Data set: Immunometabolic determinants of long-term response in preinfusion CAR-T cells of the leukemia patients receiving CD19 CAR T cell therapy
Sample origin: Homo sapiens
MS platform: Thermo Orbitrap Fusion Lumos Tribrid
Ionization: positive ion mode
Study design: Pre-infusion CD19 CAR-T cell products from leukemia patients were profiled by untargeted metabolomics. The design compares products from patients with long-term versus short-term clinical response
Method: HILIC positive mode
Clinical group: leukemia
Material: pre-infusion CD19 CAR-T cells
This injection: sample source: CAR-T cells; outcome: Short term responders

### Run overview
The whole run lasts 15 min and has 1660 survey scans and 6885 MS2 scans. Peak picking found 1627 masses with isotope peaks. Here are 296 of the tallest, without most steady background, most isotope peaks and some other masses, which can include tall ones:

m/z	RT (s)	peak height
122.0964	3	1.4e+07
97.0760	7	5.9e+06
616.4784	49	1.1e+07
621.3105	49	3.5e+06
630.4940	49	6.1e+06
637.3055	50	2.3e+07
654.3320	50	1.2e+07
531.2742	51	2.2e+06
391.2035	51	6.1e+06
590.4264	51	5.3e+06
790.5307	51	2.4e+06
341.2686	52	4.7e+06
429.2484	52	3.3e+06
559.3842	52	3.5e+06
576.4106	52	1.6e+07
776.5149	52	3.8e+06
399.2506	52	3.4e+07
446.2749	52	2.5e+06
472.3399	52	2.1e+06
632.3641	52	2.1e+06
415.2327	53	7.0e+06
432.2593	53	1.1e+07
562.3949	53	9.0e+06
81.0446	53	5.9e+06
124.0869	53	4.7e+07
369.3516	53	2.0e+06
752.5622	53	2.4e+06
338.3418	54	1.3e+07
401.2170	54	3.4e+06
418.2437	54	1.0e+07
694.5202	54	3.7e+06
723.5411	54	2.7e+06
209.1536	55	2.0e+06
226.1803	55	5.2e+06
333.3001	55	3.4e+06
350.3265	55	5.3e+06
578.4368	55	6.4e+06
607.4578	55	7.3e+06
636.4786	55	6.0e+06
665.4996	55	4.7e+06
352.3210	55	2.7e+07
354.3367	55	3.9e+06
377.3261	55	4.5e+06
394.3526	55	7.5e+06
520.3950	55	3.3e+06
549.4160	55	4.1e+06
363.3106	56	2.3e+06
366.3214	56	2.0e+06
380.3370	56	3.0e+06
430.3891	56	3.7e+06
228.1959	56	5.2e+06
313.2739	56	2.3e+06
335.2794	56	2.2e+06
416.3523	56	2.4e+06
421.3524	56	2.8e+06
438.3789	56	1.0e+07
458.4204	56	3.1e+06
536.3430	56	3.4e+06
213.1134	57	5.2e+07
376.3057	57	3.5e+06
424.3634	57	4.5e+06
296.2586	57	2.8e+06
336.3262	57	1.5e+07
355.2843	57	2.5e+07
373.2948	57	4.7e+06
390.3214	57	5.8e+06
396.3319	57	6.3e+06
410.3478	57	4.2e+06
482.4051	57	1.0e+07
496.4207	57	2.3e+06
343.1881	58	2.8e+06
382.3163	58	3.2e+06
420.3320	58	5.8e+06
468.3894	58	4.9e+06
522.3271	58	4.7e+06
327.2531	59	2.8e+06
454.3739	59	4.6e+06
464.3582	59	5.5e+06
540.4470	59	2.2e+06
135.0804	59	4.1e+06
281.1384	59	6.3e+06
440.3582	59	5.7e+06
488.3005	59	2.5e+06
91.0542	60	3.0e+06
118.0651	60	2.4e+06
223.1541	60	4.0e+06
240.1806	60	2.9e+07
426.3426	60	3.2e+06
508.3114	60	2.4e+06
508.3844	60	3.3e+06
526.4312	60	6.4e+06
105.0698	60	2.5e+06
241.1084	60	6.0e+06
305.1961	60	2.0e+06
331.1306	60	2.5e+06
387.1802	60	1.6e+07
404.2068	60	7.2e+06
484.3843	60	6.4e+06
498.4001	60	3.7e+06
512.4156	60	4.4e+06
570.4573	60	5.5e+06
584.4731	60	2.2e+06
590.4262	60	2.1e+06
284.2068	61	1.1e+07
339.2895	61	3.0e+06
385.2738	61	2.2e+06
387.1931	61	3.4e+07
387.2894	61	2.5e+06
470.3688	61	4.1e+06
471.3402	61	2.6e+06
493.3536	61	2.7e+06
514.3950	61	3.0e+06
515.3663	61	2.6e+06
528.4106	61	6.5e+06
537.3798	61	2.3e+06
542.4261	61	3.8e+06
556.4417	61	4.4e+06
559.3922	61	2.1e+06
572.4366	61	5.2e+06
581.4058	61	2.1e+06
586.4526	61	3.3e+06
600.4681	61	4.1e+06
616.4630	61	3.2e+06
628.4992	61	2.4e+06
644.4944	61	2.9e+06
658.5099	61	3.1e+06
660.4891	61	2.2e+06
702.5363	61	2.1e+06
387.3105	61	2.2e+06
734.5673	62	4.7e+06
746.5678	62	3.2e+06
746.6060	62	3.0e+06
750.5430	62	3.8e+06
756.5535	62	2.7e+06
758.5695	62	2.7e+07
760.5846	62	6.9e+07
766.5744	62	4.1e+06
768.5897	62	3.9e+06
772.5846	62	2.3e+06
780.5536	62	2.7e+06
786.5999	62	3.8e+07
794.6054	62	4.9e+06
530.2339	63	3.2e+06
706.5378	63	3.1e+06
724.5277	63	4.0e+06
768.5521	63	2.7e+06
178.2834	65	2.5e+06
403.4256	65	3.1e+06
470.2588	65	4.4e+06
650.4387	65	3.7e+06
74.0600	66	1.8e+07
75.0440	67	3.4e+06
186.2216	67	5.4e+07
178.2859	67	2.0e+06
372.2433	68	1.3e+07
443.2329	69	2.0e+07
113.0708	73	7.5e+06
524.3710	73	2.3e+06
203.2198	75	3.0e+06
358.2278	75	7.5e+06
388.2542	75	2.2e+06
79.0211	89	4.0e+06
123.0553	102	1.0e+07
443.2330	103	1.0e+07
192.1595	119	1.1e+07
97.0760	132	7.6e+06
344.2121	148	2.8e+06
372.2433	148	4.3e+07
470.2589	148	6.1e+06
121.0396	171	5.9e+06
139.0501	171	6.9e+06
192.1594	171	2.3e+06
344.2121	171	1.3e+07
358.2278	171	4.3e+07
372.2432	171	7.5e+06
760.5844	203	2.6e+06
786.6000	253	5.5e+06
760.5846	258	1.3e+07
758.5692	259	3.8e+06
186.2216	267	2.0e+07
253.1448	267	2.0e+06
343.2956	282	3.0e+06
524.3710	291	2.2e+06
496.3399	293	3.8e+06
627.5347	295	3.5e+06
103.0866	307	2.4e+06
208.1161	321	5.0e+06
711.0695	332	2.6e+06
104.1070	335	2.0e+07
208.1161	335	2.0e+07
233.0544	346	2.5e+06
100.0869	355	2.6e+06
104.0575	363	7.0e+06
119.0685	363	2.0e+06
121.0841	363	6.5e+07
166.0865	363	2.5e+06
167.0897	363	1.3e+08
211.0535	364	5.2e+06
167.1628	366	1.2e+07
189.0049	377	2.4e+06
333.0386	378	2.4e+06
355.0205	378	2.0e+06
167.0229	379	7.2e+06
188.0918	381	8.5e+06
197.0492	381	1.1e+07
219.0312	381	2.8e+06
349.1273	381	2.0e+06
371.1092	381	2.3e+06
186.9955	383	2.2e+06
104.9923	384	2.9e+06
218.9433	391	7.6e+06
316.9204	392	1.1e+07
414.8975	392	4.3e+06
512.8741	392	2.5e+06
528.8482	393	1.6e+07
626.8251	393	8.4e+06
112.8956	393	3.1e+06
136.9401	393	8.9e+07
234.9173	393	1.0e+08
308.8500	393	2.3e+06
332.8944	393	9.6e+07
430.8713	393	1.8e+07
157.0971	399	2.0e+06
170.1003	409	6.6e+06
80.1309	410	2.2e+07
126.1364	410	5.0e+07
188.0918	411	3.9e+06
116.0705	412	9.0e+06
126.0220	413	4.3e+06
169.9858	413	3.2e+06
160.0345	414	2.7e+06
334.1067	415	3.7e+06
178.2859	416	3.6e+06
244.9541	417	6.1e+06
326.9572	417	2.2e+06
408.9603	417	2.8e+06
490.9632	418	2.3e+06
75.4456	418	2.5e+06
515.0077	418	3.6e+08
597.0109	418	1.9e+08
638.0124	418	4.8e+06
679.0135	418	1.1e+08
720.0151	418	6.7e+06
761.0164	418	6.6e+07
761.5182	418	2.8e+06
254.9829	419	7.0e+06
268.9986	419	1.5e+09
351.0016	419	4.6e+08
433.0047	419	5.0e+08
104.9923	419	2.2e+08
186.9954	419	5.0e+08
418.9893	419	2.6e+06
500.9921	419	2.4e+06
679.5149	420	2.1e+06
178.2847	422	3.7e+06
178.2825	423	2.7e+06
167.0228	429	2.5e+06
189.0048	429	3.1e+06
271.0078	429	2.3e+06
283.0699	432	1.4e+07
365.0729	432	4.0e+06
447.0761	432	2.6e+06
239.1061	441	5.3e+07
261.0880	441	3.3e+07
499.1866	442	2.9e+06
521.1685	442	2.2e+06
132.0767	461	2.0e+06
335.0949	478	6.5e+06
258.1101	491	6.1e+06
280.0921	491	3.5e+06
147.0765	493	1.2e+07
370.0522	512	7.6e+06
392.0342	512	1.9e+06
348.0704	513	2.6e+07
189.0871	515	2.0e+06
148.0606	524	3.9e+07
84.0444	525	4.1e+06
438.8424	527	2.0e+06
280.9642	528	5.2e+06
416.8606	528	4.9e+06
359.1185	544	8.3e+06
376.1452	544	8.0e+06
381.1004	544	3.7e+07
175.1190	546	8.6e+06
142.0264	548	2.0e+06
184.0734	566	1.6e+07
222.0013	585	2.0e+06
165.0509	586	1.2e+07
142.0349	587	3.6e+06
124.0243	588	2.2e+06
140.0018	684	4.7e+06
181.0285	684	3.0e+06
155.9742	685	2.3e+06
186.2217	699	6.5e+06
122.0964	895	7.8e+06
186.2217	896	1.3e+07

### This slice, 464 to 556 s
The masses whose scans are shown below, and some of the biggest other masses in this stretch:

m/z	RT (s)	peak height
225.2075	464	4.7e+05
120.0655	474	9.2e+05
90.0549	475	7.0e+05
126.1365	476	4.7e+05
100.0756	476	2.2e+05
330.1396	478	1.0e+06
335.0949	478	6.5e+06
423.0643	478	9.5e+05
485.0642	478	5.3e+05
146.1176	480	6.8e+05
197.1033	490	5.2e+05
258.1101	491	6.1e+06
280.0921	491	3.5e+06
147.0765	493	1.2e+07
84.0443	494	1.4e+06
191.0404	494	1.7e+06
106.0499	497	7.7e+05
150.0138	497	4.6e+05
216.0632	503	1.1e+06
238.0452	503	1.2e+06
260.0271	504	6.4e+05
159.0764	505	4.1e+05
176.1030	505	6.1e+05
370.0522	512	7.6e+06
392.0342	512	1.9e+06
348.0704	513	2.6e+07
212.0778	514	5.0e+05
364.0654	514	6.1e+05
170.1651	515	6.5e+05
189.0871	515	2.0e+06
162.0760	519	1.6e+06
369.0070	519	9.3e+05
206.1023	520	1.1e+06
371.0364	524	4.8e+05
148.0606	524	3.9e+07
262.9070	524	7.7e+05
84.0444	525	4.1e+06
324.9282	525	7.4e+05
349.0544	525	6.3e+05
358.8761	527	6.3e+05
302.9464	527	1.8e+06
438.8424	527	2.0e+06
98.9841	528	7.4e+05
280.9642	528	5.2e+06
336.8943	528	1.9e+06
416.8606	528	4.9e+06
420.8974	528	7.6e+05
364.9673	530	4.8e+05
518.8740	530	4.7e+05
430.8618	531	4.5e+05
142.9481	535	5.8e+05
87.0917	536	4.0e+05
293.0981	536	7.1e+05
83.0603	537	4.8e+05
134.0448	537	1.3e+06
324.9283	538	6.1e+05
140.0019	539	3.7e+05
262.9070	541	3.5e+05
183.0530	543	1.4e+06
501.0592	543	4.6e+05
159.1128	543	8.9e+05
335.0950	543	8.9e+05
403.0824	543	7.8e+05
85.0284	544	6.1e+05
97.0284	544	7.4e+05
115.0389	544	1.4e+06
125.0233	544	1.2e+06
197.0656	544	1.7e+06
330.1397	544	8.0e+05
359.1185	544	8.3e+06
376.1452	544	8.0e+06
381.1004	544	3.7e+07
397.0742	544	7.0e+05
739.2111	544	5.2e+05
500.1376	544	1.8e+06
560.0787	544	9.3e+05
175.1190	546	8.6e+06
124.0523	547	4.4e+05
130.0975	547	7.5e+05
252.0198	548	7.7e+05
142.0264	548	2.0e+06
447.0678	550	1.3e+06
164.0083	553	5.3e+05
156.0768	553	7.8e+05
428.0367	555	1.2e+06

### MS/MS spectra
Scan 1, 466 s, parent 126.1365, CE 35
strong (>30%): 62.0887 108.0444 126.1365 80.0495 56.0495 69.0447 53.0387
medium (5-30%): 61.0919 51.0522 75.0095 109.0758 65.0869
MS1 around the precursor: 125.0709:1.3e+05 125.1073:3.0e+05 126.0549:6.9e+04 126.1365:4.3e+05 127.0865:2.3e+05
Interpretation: No formula scored well. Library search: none.

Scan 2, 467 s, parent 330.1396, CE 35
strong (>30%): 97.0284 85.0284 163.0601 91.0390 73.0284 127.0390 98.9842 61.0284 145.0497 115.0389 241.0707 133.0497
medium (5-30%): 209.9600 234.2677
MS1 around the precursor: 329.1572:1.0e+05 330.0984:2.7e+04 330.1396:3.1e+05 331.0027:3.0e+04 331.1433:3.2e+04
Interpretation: Ion C11H24NO10+, likely [M+NH4]+ of C11H20O10; structure open. Estimated probability 0.99. Class: Organooxygen compounds.
Structure candidates for C11H20O10 [M+NH4]+, most likely first: Vicianose, OC1COC(OCC2OC(O)C(O)C(O)C2O)C(O)C1O: 0.14 | Glcp-(1<->1)-Xylp, OCC1OC(OC2OCC(O)C(O)C2O)C(O)C(O)C1O: 0.07 | Galactose-beta-1,4-xylose, OCC1OC(OC2COC(O)C(O)C2O)C(O)C(O)C1O: 0.07 | sambubiose, OCC1OC(O)C(OC2OCC(O)C(O)C2O)C(O)C1O: 0.04 | beta-Gal-(1->3)-Ara, OCC1OC(OC2C(O)COC(O)C2O)C(O)C(O)C1O: 0.04 | none of these: 0.64
Assigned peaks: 61.0284: C2H5O2+ | 73.0284: C3H5O2+ | 85.0284: C4H5O2+ | 91.0390: C3H7O3+ | 97.0284: C5H5O2+ | 115.0389: C5H7O3+ | 127.0390: C6H7O3+ | 133.0497: C5H9O4+ | 145.0497: C6H9O4+ | 163.0601: C6H11O5+ | 241.0707: C11H13O6+

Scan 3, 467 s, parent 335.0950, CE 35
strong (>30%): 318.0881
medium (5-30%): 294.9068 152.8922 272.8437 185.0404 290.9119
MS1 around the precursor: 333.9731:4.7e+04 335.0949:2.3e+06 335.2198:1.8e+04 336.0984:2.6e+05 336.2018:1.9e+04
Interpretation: Comes out with scan 2, and together they fit one molecule, C11H20O10, as [M+NH4]+ there and [M+Na]+ here. The ion is then C11H20NaO10+.

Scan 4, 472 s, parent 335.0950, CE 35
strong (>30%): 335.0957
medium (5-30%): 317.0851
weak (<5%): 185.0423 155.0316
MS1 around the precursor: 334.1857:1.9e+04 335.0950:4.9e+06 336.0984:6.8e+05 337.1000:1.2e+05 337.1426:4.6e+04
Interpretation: Appears at about the same time as scan 2, and together they fit one molecule, C11H20O10, as [M+NH4]+ there and [M+Na]+ here. So this ion is probably C11H20NaO10+.
Structure candidates for C11H20O10 [M+Na]+, most likely first: Gaxilose, O=CC(O)C(O)C(CO)OC1OC(CO)C(O)C(O)C1O: 0.20 | 2-O-b-Galactopyranosyl-xylose, OCC1OC(OC2C(O)OCC(O)C2O)C(O)C(O)C1O: 0.11 | Galactose-beta-1,4-xylose, OCC1OC(OC2COC(O)C(O)C2O)C(O)C(O)C1O: 0.09 | beta-Gal-(1->3)-Ara, OCC1OC(OC2C(O)COC(O)C2O)C(O)C(O)C1O: 0.08 | none of these: 0.52
Assigned peaks: 185.0423: C6H10NaO5+ | 317.0851: C11H18NaO9+ | 335.0957: C11H20NaO10+ precursor

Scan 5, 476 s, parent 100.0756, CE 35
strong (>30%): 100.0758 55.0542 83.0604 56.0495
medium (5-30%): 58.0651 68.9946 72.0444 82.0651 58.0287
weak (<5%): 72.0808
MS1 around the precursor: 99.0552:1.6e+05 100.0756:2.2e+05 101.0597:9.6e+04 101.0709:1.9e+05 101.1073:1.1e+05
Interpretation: The ion is C5H10NO+. Estimated probability 1.00.
Assigned peaks: 55.0542: C4H7+ | 56.0495: C3H6N+ | 58.0287: C2H4NO+ | 58.0651: C3H8N+ | 72.0444: C3H6NO+ | 72.0808: C4H10N+ | 82.0651: C5H8N+ | 100.0758: C5H10NO+ precursor

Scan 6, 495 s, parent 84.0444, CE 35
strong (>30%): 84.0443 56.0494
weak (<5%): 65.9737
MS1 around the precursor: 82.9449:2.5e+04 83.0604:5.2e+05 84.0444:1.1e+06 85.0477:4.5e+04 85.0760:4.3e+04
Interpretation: The ion is C4H6NO+. May be an in-source fragment. Estimated probability 0.98.
Assigned peaks: 56.0494: C3H6N+ | 84.0443: C4H6NO+ precursor

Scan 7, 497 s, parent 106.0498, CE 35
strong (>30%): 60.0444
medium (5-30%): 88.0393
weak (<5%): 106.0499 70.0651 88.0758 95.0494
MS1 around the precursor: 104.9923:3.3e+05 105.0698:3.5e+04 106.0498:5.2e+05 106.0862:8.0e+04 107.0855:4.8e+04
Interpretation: C3H7NO3, seen as [M+H]+; assigned to SERINE, NC(CO)C(=O)O. Estimated probability 0.92. Class: Carboxylic acids and derivatives.
Structure candidates for C3H7NO3 [M+H]+, most likely first: SERINE, NC(CO)C(=O)O: 0.92 | none of these: 0.08
Assigned peaks: 60.0444: C2H6NO+ | 88.0393: C3H6NO2+ | 106.0499: C3H8NO3+ precursor

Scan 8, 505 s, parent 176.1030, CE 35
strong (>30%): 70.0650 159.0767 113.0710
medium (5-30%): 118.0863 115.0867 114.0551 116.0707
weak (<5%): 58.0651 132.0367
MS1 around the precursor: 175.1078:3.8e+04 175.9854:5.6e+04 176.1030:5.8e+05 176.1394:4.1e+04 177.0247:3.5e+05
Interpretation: [M+H]+, C6H13N3O3, N=C(O)NCCCC(N)C(=O)O, Citrulline [level 2].
Assigned peaks: 70.0650: C4H8N+ | 113.0710: C5H9N2O+ | 114.0551: C5H8NO2+ | 115.0867: C5H11N2O+ | 116.0707: C5H10NO2+ | 159.0767: C6H11N2O3+

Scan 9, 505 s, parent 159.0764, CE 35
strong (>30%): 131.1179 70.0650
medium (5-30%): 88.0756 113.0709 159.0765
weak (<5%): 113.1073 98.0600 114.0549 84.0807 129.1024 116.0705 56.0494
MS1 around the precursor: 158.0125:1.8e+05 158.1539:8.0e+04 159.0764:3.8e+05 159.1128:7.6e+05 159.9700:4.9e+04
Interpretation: Appears at about the same time as scan 8, and together they fit one molecule, C6H13N3O3, as [M+H]+ there and [M+H-NH3]+ here. The ion is then C6H11N2O3+.

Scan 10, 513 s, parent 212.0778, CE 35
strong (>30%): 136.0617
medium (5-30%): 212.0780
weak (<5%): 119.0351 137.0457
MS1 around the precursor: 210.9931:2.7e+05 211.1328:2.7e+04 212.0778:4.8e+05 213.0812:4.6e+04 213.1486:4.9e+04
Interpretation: Ion C7H10N5O3+, likely [M+H]+ of C7H9N5O3; structure open. Estimated probability 0.97. Class: Imidazopyrimidines.
Structure candidates for C7H9N5O3 [M+H]+, most likely first: 2-(6-aminopurin-9-yl)ethane-1,1,2-triol, Nc1ncnc2c1ncn2C(O)C(O)O: 0.33 | Nc1ncnc2c1ncn2C(O)(O)CO (in silico): 0.07 | none of these: 0.60
Assigned peaks: 119.0351: C5H3N4+ | 136.0617: C5H6N5+ | 212.0780: C7H10N5O3+ precursor

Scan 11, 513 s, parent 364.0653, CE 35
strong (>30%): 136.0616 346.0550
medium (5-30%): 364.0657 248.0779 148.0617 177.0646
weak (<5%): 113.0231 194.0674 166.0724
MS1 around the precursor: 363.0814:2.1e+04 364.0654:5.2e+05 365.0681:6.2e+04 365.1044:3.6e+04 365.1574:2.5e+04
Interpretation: Ion C10H15N5O8P+, likely [M+H]+ of C10H14N5O8P; structure open. Estimated probability 0.94.
Structure candidates for C10H14N5O8P [M+H]+, most likely first: Fosdenopterin, Nc1nc2c(c(=O)[nH]1)NC1C(N2)OC2COP(=O)(O)OC2C1(O)O: 0.07 | Nc1ncnc2c1ncn2C1(O)OC(COP(=O)(O)O)C(O)C1O (in silico): 0.03 | none of these: 0.90
Assigned peaks: 136.0616: C5H6N5+ | 148.0617: C6H6N5+ | 346.0550: C10H13N5O7P+ | 364.0657: C10H15N5O8P+ precursor

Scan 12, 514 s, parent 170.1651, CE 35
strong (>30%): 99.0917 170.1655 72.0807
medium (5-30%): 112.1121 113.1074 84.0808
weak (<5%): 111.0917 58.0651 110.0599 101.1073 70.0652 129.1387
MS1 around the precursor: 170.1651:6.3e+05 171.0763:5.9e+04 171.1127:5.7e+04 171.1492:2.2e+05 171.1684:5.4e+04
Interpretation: Ion C9H20N3+, likely [M+H]+ of C9H19N3; structure open. Estimated probability 0.87.
Assigned peaks: 72.0807: C4H10N+ | 84.0808: C5H10N+ | 99.0917: C5H11N2+ | 111.0917: C6H11N2+ | 112.1121: C7H14N+ | 113.1074: C6H13N2+ | 170.1655: C9H20N3+ precursor

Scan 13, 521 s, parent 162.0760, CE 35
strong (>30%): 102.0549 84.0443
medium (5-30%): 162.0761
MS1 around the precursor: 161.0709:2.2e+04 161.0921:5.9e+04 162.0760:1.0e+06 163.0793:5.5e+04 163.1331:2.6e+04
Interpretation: Ion C6H12NO4+, likely [M+H]+ of C6H11NO4; structure open. Estimated probability 0.83.
Assigned peaks: 84.0443: C4H6NO+ | 102.0549: C4H8NO2+ | 162.0761: C6H12NO4+ precursor

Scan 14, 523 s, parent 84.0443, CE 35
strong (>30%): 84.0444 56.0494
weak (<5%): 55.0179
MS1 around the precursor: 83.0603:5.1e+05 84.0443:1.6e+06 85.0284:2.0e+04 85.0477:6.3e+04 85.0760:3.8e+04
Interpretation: The ion is C4H6NO+. May be an in-source fragment. Estimated probability 0.98.
Assigned peaks: 56.0494: C3H6N+ | 84.0444: C4H6NO+ precursor

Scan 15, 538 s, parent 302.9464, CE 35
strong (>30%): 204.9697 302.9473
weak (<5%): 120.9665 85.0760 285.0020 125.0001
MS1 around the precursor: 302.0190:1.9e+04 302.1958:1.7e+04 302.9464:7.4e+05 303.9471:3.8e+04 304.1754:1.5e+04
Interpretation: Reads as inorganic or metal-containing ion. Estimated probability 0.80.

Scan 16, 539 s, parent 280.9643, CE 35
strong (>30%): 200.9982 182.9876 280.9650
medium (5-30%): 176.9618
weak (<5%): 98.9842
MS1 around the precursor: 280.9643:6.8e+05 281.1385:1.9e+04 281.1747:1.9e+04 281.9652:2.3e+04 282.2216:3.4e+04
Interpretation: Neutral losses: HPO3 to 200.9982, H3PO4 to 182.9876. Tentative formulas, best first: C4H11O8P2S+ 0.41. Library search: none.

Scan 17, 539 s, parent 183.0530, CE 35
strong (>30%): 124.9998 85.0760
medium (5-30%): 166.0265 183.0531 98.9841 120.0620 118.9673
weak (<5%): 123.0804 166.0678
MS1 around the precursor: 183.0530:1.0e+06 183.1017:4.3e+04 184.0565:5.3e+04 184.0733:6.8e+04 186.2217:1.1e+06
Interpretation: Tentative composition C4H12N2O4P+. Estimated probability 0.79.
Assigned peaks: 85.0760: C4H9N2+ | 98.9841: H4O4P+ | 124.9998: C2H6O4P+ | 166.0265: C4H9NO4P+ | 183.0531: C4H12N2O4P+ precursor

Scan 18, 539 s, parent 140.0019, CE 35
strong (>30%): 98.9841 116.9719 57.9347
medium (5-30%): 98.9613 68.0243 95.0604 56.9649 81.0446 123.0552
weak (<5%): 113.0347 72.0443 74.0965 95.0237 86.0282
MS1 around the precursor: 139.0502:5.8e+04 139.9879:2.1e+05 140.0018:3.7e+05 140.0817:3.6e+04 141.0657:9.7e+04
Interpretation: Reads as inorganic or metal-containing ion. Estimated probability 0.80.

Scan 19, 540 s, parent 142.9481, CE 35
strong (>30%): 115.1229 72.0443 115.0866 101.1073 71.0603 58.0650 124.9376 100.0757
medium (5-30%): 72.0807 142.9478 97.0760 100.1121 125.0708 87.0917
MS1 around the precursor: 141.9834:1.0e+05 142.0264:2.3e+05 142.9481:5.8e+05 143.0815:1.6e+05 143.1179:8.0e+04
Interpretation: Neutral losses: H2O to 124.9376. No formula scored well. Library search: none.

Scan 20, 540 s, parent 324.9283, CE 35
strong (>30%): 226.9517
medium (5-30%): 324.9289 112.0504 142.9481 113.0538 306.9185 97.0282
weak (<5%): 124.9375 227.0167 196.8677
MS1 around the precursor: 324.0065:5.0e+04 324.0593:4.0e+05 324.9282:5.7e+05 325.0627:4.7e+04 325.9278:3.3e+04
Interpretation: Reads as inorganic or metal-containing ion. A better scan would help confirm this. Estimated probability 0.78.

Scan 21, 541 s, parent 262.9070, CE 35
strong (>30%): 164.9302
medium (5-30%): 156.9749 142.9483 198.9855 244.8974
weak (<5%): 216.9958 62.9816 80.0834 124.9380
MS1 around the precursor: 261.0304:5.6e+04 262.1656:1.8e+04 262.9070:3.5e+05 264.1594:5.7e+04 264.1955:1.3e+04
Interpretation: Reads as inorganic or metal-containing ion. Estimated probability 0.80.

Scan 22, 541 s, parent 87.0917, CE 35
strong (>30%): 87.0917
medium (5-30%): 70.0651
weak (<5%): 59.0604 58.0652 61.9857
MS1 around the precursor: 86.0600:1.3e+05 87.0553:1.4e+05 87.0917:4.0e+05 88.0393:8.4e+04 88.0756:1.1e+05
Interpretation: Ion C4H11N2+, likely [M+H]+ of C4H10N2; structure open. Estimated probability 0.86.
Structure candidates for C4H10N2 [M+H]+, most likely first: Piperazine, C1CNCCN1: 0.37 | 3-methylazetidin-2-amine, CC1CNC1N: 0.19 | 2-methylazetidin-2-amine, CC1(N)CCN1: 0.05 | none of these: 0.39
Assigned peaks: 58.0652: C3H8N+ | 59.0604: C2H7N2+ | 70.0651: C4H8N+ | 87.0917: C4H11N2+ precursor

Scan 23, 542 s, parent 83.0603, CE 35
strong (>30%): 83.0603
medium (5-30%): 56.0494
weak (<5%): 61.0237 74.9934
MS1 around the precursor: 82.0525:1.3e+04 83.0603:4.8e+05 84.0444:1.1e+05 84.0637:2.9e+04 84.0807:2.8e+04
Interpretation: Ion C4H7N2+, likely [M+H]+ of C4H6N2; structure open. Estimated probability 0.90.
Structure candidates for C4H6N2 [M+H]+, most likely first: Fomepizole, Cc1cn[nH]c1: 0.41 | 1-Methylimidazole, Cn1ccnc1: 0.13 | 4-methylimidazole, Cc1cnc[nH]1: 0.05 | none of these: 0.41
Assigned peaks: 56.0494: C3H6N+ | 83.0603: C4H7N2+ precursor

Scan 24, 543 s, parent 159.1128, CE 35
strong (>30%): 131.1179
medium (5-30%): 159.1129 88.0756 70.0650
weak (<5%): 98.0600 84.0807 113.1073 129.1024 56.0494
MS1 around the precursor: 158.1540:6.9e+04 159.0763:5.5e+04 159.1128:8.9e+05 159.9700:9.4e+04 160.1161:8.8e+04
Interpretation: [M+H]+ of C7H14N2O2, probably 4-(2-hydroxyethyl)piperazine-1-carbaldehyde, O=CN1CCN(CCO)CC1. Estimated probability 0.74.
Structure candidates for C7H14N2O2 [M+H]+, most likely first: 4-(2-hydroxyethyl)piperazine-1-carbaldehyde, O=CN1CCN(CCO)CC1: 0.74 | 1-(2-hydroxyethyl)-3-methylpiperazin-2-one, CC1NCCN(CCO)C1=O: 0.03 | none of these: 0.23
Assigned peaks: 70.0650: C4H8N+ | 88.0756: C4H10NO+ | 98.0600: C5H8NO+ | 131.1179: C6H15N2O+ | 159.1129: C7H15N2O2+ precursor

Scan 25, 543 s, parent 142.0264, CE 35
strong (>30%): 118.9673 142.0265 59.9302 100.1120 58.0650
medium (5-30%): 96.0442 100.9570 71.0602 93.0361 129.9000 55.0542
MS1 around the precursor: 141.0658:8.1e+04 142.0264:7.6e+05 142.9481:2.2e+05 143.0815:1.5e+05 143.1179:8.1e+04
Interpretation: Reads as inorganic or metal-containing ion. Estimated probability 0.80.

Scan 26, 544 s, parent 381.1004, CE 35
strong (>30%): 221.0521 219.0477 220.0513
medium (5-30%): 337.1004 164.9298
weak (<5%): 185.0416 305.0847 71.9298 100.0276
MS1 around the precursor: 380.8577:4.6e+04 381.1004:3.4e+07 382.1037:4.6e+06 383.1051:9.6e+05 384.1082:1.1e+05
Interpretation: Tentative composition C12H22NaO12+.

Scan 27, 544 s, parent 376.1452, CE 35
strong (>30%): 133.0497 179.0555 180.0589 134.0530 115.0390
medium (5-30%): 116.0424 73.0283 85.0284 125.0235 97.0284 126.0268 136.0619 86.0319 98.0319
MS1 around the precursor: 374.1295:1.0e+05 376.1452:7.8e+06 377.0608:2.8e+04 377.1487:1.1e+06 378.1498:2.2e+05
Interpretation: Appears at about the same time as scan 26, and together they fit one molecule, C12H22O12, as [M+Na]+ there and [M+NH4]+ here. Likely Lactobionic acid, O=C(O)C(O)C(O)C(OC1OC(CO)C(O)C(O)C1O)C(O)CO or a close isomer (C12H22O12, [M+NH4]+). Estimated probability 0.72.
Assigned peaks: 73.0283: C3H5O2+ | 85.0284: C4H5O2+ | 97.0284: C5H5O2+ | 115.0390: C5H7O3+ | 125.0235: C6H5O3+ | 133.0497: C5H9O4+ | 179.0555: C6H11O6+

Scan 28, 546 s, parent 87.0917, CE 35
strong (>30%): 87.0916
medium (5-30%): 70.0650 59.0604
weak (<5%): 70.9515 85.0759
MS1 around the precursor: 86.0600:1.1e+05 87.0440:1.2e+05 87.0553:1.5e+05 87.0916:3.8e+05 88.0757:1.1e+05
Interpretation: [M+H]+ of C4H10N2, probably Piperazine, C1CNCCN1. Estimated probability 0.80.
Structure candidates for C4H10N2 [M+H]+, most likely first: Piperazine, C1CNCCN1: 0.80 | none of these: 0.20
Assigned peaks: 59.0604: C2H7N2+ | 70.0650: C4H8N+ | 87.0916: C4H11N2+ precursor

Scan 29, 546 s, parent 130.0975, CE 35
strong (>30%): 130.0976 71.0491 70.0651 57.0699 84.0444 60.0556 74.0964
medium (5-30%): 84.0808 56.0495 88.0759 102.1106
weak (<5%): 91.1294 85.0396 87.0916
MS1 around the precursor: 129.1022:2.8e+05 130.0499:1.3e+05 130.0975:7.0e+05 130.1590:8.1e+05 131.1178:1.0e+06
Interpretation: The ion is C5H12N3O+. May be an in-source fragment. Estimated probability 0.99.
Assigned peaks: 56.0495: C3H6N+ | 57.0699: C4H9+ | 70.0651: C4H8N+ | 71.0491: C4H7O+ | 74.0964: C4H12N+ | 84.0444: C4H6NO+ | 88.0759: C4H10NO+ | 130.0976: C5H12N3O+ precursor

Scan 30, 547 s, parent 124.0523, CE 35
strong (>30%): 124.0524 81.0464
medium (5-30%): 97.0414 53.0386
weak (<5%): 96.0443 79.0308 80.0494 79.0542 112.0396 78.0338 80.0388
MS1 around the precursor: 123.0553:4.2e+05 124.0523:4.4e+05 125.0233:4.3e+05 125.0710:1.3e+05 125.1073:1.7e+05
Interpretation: Neutral losses: HCN to 97.0414, HNCO to 81.0464. By mass alone: 96.0443 C5H6NO+, 53.0386 C4H5+. No formula scored well. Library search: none.

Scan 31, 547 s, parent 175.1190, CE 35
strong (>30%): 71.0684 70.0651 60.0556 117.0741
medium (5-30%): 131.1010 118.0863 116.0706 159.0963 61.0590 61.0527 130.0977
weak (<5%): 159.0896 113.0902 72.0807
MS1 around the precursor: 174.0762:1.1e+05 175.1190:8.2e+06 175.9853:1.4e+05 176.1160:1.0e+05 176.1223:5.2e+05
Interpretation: The ion is C6H15N4O2+. Estimated probability 1.00.
Assigned peaks: 70.0651: C4H8N+ | 116.0706: C5H10NO2+ | 118.0863: C5H12NO2+ | 130.0977: C5H12N3O+

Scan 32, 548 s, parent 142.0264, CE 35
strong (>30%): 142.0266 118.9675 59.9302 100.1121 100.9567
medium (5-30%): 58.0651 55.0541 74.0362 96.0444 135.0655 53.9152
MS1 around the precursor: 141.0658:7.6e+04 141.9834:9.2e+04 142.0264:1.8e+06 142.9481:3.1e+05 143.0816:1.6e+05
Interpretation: Reads as inorganic or metal-containing ion. Estimated probability 0.80.

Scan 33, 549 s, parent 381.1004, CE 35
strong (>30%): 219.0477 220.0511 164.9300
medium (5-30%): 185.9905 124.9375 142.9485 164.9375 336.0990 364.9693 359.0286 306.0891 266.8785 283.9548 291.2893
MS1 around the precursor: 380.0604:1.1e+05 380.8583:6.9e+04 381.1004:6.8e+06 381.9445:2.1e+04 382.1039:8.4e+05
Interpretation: Comes out with scan 27, and the two masses fit one molecule, C12H22O12, as [M+NH4]+ there and [M+Na]+ here. Tentatively Lactobionic acid, O=C(O)C(O)C(O)C(OC1OC(CO)C(O)C(O)C1O)C(O)CO or a related isomer (C12H22O12, [M+Na]+). Some main peaks are unassigned, so the spectrum may be mixed.

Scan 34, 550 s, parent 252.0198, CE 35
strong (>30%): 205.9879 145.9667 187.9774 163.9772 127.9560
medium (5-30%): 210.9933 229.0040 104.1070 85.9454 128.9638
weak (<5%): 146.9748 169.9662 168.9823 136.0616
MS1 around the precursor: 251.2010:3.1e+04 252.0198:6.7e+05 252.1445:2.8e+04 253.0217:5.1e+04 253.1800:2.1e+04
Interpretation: Reads as inorganic or metal-containing ion. Estimated probability 0.80.

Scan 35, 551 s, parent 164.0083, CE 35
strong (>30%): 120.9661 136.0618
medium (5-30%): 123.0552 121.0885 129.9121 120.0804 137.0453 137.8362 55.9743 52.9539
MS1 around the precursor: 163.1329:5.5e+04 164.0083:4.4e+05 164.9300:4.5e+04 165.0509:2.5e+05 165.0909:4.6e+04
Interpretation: C2H8NO4P, seen as [M+Na]+; assigned to Ethanolamine phosphate, NCCOP(=O)(O)O. Estimated probability 0.95.
Structure candidates for C2H8NO4P [M+Na]+, most likely first: Ethanolamine phosphate, NCCOP(=O)(O)O: 0.95 | none of these: 0.05
Assigned peaks: 120.9661: H3NaO4P+

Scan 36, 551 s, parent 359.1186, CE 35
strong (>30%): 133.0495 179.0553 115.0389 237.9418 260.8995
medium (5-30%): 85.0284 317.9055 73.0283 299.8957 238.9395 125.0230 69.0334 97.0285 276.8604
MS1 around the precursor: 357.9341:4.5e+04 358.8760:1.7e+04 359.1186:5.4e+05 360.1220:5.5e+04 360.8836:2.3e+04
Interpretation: Comes out with scan 27, and together they fit one molecule, C12H22O12, as [M+NH4]+ there and [M+H]+ here. Likely Lactobionic acid, O=C(O)C(O)C(O)C(OC1OC(CO)C(O)C(O)C1O)C(O)CO or a close isomer (C12H22O12, [M+H]+). A better scan would help confirm this. Estimated probability 0.80.
Structure candidates for C12H22O12 [M+H]+, most likely first: Lactobionic acid, O=C(O)C(O)C(O)C(OC1OC(CO)C(O)C(O)C1O)C(O)CO: 0.30 | melibionic acid, O=C(O)C(O)C(O)C(O)C(O)COC1OC(CO)C(O)C(O)C1O: 0.05 | none of these: 0.65
Assigned peaks: 69.0334: C4H5O+ | 73.0283: C3H5O2+ | 85.0284: C4H5O2+ | 97.0285: C5H5O2+ | 115.0389: C5H7O3+ | 125.0230: C6H5O3+ | 133.0495: C5H9O4+ | 179.0553: C6H11O6+

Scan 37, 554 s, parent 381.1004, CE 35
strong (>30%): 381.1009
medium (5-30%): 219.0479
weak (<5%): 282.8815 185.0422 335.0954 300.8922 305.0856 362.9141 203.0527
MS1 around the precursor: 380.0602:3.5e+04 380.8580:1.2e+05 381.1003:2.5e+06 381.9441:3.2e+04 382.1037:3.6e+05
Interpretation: Appears at about the same time as scan 27, and the two masses fit one molecule, C12H22O12, as [M+NH4]+ there and [M+Na]+ here. Level 2: Lactobionic acid | C12H22O12 | [M+Na]+ | O(C1OC(CO)C(O)C(O)C1O)C(C(O)CO)C(O)C(O)C(=O)O Stereochemistry is not determined.
Assigned peaks: 185.0422: C6H10NaO5+ | 203.0527: C6H12NaO6+ | 219.0479: C6H12NaO7+ | 335.0954: C11H20NaO10+ | 381.1009: C12H22NaO12+ precursor

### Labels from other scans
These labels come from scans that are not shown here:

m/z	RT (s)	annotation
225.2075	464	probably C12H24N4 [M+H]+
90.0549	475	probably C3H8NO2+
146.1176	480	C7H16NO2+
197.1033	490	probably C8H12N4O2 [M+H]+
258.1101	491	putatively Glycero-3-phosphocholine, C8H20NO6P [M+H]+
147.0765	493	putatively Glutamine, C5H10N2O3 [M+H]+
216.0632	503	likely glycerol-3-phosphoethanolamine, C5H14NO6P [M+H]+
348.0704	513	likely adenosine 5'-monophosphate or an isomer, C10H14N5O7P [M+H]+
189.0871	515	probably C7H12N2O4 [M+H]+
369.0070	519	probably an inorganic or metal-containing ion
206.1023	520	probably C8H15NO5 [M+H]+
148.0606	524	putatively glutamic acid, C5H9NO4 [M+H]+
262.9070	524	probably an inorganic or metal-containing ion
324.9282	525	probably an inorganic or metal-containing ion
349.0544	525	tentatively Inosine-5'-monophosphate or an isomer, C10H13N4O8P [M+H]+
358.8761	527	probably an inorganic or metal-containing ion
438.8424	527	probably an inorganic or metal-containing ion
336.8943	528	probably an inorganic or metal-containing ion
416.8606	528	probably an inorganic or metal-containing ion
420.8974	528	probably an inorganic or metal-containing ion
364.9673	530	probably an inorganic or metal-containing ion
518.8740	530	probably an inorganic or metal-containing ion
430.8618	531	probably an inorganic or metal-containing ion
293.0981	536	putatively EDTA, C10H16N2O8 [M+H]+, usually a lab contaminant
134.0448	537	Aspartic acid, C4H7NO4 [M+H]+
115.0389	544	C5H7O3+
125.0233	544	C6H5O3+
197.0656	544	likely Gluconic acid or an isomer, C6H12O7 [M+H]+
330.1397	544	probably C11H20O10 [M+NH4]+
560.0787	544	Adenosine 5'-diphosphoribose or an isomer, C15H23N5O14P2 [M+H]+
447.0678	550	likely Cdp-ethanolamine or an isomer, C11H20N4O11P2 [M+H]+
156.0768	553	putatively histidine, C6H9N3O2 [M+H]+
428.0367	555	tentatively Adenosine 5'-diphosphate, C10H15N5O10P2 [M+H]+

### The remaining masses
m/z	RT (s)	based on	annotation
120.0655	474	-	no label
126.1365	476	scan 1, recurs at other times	no label (perhaps background, or a peak's tail)
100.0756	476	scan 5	C5H10NO+
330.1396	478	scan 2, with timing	probably [M+NH4]+ of the molecule that gives 335.0949 (C11H20O10)
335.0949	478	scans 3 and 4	probably C11H20O10 [M+Na]+
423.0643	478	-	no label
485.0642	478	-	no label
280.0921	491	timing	probably [M+Na]+ of the molecule that gives 258.1101 (putatively Glycero-3-phosphocholine)
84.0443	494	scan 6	C4H6NO+
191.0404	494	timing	probably [M+2Na-H]+ of the molecule that gives 147.0765 (putatively Glutamine)
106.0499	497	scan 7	SERINE, C3H7NO3 [M+H]+
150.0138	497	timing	probably [M+2Na-H]+ of the molecule that gives 106.0499 (SERINE)
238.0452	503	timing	probably [M+Na]+ of the molecule that gives 216.0632 (likely glycerol-3-phosphoethanolamine)
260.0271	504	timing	probably [M+2Na-H]+ of the molecule that gives 216.0632 (likely glycerol-3-phosphoethanolamine)
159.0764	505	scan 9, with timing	probably [M+H-NH3]+ of the molecule that gives 176.1030 (putatively Citrulline)
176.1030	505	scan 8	putatively Citrulline, C6H13N3O3 [M+H]+
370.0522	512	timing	probably [M+Na]+ of the molecule that gives 348.0704 (likely adenosine 5'-monophosphate or an isomer)
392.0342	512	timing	probably [M+2Na-H]+ of the molecule that gives 348.0704 (likely adenosine 5'-monophosphate or an isomer)
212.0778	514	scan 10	probably C7H9N5O3 [M+H]+
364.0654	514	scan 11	probably C10H14N5O8P [M+H]+
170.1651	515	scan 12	probably C9H19N3 [M+H]+
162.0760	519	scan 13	probably C6H11NO4 [M+H]+
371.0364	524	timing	probably [M+Na]+ of the molecule that gives 349.0544 (tentatively Inosine-5'-monophosphate or an isomer)
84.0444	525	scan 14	probably C4H6NO+
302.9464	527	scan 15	probably an inorganic or metal-containing ion
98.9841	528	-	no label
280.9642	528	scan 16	no label
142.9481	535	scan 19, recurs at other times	no label (perhaps background, or a peak's tail)
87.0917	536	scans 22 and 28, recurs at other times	likely Piperazine, C4H10N2 [M+H]+ (perhaps background, or a peak's tail)
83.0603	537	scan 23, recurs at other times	probably C4H6N2 [M+H]+ (perhaps background, or a peak's tail)
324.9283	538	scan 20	probably an inorganic or metal-containing ion
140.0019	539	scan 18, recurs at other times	probably an inorganic or metal-containing ion (perhaps background, or a peak's tail)
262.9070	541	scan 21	probably an inorganic or metal-containing ion
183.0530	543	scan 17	tentatively C4H12N2O4P+
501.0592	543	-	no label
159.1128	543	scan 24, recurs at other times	likely 4-(2-hydroxyethyl)piperazine-1-carbaldehyde, C7H14N2O2 [M+H]+, usually a lab contaminant (perhaps background, or a peak's tail)
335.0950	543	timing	probably [M+Na]+ of the molecule that gives 330.1397 (C11H20O10)
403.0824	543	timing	probably [M+2Na-H]+ of the molecule that gives 381.1004 (putatively Lactobionic acid or an isomer)
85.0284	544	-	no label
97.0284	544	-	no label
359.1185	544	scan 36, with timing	probably [M+H]+ of the molecule that gives 381.1004 (putatively Lactobionic acid or an isomer)
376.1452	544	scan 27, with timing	probably [M+NH4]+ of the molecule that gives 381.1004 (putatively Lactobionic acid or an isomer)
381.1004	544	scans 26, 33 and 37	putatively Lactobionic acid or an isomer, C12H22O12 [M+Na]+
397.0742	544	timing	probably [M+K]+ of the molecule that gives 381.1004 (putatively Lactobionic acid or an isomer)
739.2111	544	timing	probably [2M+Na]+ of the molecule that gives 381.1004 (putatively Lactobionic acid or an isomer)
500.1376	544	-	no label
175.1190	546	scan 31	C6H15N4O2+
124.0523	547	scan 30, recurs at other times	no label (perhaps background, or a peak's tail)
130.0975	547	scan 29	C5H12N3O+
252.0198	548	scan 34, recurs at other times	probably an inorganic or metal-containing ion (perhaps background, or a peak's tail)
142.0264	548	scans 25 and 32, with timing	probably [M+H]+ of the molecule that gives 164.0083 (Ethanolamine phosphate)
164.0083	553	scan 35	Ethanolamine phosphate, C2H8NO4P [M+Na]+

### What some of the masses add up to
- At 478 s, 2 masses probably come from one molecule, C11H20O10: 335.0949 [M+Na]+ and 330.1396 [M+NH4]+.
- At 491 s, 2 masses probably come from one molecule, putatively Glycero-3-phosphocholine (C8H20NO6P): 258.1101 [M+H]+ and 280.0921 [M+Na]+.
- At 493 s, 2 masses probably come from one molecule, putatively Glutamine (C5H10N2O3): 147.0765 [M+H]+ and 191.0404 [M+2Na-H]+.
- At 497 s, 2 masses probably come from one molecule, SERINE (C3H7NO3): 106.0499 [M+H]+ and 150.0138 [M+2Na-H]+.
- At 503 s, 3 masses probably come from one molecule, likely glycerol-3-phosphoethanolamine (C5H14NO6P): 216.0632 [M+H]+, 238.0452 [M+Na]+ and 260.0271 [M+2Na-H]+.
- At 505 s, 2 masses probably come from one molecule, putatively Citrulline (C6H13N3O3): 176.1030 [M+H]+ and 159.0764 [M+H-NH3]+.
- At 513 s, 3 masses probably come from one molecule, likely adenosine 5'-monophosphate or an isomer (C10H14N5O7P): 348.0704 [M+H]+, 370.0522 [M+Na]+ and 392.0342 [M+2Na-H]+.
- At 525 s, 2 masses probably come from one molecule, tentatively Inosine-5'-monophosphate or an isomer (C10H13N4O8P): 349.0544 [M+H]+ and 371.0364 [M+Na]+.
- At 544 s, 6 masses probably come from one molecule, putatively Lactobionic acid or an isomer (C12H22O12): 381.1004 [M+Na]+, 359.1185 [M+H]+, 376.1452 [M+NH4]+, 397.0742 [M+K]+, 403.0824 [M+2Na-H]+ and 739.2111 [2M+Na]+.
- At 544 s, 2 masses probably come from one molecule, C11H20O10: 330.1397 [M+NH4]+ and 335.0950 [M+Na]+.
- At 553 s, 2 masses probably come from one molecule, Ethanolamine phosphate (C2H8NO4P): 164.0083 [M+Na]+ and 142.0264 [M+H]+.